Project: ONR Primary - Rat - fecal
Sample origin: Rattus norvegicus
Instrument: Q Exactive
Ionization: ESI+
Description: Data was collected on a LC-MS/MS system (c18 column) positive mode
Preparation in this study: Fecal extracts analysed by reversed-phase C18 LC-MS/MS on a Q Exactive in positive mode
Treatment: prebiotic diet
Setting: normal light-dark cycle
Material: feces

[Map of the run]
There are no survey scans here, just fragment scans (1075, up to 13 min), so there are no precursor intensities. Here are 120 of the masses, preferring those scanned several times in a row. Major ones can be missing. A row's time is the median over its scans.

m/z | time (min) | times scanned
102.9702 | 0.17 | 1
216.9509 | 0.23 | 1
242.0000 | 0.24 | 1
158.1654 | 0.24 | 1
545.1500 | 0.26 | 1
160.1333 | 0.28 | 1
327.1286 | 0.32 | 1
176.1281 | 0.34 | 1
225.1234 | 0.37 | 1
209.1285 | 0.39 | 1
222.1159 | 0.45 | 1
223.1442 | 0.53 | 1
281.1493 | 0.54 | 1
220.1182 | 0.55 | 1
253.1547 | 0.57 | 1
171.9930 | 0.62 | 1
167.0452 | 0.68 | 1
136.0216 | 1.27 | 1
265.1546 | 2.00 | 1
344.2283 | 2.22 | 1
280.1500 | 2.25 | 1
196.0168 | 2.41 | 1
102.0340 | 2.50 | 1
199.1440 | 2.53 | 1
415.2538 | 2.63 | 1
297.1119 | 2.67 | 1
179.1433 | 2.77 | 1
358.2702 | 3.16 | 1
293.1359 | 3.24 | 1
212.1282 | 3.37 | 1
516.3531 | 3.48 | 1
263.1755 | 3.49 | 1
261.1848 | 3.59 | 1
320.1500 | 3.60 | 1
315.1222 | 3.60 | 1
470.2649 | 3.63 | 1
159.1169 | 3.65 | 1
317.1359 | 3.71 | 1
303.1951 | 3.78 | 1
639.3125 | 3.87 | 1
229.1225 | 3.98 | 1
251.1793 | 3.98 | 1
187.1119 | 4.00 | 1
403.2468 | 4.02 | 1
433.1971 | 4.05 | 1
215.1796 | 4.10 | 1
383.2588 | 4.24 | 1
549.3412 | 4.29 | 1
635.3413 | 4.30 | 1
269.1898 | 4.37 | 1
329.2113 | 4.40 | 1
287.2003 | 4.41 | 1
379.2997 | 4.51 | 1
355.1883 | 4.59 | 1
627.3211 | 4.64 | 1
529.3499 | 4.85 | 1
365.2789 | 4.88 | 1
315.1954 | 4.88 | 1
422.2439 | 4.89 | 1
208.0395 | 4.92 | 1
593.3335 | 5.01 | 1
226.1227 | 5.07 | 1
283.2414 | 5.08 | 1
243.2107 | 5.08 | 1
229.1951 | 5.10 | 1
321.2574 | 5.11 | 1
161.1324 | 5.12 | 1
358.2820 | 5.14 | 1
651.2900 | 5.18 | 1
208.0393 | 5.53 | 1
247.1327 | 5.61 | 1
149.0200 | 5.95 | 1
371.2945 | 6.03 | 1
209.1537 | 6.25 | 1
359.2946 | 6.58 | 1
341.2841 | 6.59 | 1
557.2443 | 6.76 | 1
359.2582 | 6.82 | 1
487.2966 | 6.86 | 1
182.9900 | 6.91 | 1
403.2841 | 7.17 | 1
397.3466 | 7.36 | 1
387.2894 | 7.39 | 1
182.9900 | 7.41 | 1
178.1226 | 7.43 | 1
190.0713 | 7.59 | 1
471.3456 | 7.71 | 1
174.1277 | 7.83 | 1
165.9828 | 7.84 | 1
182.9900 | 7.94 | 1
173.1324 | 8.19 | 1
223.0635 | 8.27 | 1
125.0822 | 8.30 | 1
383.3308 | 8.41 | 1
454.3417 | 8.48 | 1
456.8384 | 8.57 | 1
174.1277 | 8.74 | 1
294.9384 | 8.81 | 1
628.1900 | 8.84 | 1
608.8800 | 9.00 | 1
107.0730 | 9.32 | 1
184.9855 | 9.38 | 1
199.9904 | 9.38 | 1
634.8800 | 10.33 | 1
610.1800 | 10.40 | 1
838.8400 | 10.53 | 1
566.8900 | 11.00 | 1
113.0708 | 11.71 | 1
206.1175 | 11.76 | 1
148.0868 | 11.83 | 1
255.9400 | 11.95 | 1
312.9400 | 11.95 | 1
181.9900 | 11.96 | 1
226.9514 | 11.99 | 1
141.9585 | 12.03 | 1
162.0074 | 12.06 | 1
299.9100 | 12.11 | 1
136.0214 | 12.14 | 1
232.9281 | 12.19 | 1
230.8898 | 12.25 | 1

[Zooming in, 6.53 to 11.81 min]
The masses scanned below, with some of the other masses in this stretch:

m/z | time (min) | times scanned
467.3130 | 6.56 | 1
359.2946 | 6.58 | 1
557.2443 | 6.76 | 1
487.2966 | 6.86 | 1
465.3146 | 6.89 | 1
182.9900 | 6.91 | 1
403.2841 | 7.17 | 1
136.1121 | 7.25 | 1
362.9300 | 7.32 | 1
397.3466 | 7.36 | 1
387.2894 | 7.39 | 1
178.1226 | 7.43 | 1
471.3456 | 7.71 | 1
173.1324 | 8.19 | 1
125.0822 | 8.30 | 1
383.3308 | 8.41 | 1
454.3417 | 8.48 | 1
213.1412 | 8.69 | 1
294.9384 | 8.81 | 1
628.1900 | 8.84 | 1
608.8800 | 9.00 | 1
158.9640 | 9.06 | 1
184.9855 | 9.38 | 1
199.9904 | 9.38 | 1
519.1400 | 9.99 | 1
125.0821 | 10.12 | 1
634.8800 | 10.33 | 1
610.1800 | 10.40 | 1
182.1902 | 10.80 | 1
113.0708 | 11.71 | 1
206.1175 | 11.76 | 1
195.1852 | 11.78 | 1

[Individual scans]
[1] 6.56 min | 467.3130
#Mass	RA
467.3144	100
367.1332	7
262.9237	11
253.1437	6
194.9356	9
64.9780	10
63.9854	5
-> Tentative composition C28H44NaO4+. This scan alone may not settle the call.

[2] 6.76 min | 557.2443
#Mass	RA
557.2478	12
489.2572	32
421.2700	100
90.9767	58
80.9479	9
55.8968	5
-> Unknown.

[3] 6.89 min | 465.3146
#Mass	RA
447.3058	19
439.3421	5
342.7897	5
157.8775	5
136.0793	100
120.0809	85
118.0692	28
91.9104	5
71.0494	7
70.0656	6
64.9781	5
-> Likely formula C26H44N2O3S ([M+H]+, ion C26H45N2O3S+). Estimated probability 0.80. Class: Carboxylic acids and derivatives.
Annotated peaks: m/z 447.3058 C26H43N2O2S+ loss of H2O; m/z 136.0793 C5H14NOS+; m/z 120.0809 C8H10N+; m/z 118.0692 C5H12NS+; m/z 71.0494 C4H7O+; m/z 70.0656 C4H8N+
Structure candidates for C26H44N2O3S [M+H]+, most likely first: CCCCCCCCCCCC(=O)NC(Cc1ccccc1)C(=O)NC(CO)CCSC (in silico), p=0.17; none of these, p=0.83

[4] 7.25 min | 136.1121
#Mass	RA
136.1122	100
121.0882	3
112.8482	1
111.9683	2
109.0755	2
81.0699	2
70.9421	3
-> Composition C9H14N+; not identified further.

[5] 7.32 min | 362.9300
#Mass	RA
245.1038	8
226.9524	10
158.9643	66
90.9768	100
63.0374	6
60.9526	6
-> Likely salt cluster ion. Estimated probability 0.97.

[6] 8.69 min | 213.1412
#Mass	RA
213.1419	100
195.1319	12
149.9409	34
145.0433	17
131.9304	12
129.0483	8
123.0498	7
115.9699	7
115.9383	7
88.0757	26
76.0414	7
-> Likely inorganic or metal-containing ion. This scan alone may not settle the call. Estimated probability 0.74.

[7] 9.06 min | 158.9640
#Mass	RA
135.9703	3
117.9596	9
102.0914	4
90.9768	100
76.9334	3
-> Likely salt cluster ion. Estimated probability 0.80.

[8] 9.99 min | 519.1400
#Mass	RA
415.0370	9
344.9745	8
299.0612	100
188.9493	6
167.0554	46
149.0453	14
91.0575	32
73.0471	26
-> Likely siloxane background ion. Estimated probability 0.95.

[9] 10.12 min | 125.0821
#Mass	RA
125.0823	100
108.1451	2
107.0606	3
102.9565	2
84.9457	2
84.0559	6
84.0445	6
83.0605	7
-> Tentative composition C5H9N4+.

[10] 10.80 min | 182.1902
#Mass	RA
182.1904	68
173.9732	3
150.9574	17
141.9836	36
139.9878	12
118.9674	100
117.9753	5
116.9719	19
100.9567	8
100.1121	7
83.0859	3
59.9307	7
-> Composition C12H24N+; not identified further. Much of the strong signal is not assigned to this ion.

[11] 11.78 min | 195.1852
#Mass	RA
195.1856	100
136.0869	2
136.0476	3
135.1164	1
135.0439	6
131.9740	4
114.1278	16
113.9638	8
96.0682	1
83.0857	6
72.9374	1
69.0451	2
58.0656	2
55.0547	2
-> Composition C12H23N2+; not identified further. This scan alone may not settle the call. Estimated probability 0.91.
Annotated peaks: m/z 195.1856 C12H23N2+ precursor; m/z 135.1164 C10H15+ loss of C2H8N2; m/z 114.1278 C7H16N+ loss of C5H7N; m/z 83.0857 C6H11+ loss of C6H12N2; m/z 69.0451 C3H5N2+ loss of C9H18; m/z 58.0656 C3H8N+ loss of C9H15N; m/z 55.0547 C4H7+ loss of C8H16N2

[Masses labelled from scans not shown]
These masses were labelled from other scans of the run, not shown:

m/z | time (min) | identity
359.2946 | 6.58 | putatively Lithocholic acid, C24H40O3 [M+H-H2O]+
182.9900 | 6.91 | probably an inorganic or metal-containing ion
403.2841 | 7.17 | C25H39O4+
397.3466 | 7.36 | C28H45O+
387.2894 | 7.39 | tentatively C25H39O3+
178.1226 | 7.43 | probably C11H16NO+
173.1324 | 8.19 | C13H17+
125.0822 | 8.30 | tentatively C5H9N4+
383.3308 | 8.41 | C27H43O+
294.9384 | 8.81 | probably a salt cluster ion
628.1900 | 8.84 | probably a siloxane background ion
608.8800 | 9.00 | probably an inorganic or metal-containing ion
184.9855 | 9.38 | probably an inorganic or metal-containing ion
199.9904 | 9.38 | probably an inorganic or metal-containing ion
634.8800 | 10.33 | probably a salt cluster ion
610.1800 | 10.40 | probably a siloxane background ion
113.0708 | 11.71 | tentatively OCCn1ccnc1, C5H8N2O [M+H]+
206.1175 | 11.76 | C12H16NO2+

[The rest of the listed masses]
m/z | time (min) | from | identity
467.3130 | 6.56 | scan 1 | tentatively C28H44NaO4+
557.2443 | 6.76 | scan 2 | no label
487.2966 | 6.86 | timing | probably [M+Na]+ of the molecule that gives 465.3146 (C26H44N2O3S)
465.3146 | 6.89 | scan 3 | probably C26H44N2O3S [M+H]+
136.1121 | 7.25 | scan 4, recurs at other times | probably C9H14N+ (perhaps background, or a peak's tail)
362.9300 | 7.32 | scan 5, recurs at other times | probably a salt cluster ion (perhaps background, or a peak's tail)
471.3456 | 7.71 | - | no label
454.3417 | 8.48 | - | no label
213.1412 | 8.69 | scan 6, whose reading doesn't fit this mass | no label
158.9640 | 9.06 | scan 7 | probably a salt cluster ion
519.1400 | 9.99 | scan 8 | probably a siloxane background ion
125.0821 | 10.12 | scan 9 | tentatively C5H9N4+
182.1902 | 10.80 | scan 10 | probably C12H24N+ (the spectrum may be mixed)
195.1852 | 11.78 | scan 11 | probably C12H23N2+

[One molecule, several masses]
- At 6.89 min, 2 masses probably come from one molecule, C26H44N2O3S: 465.3146 [M+H]+ and 487.2966 [M+Na]+.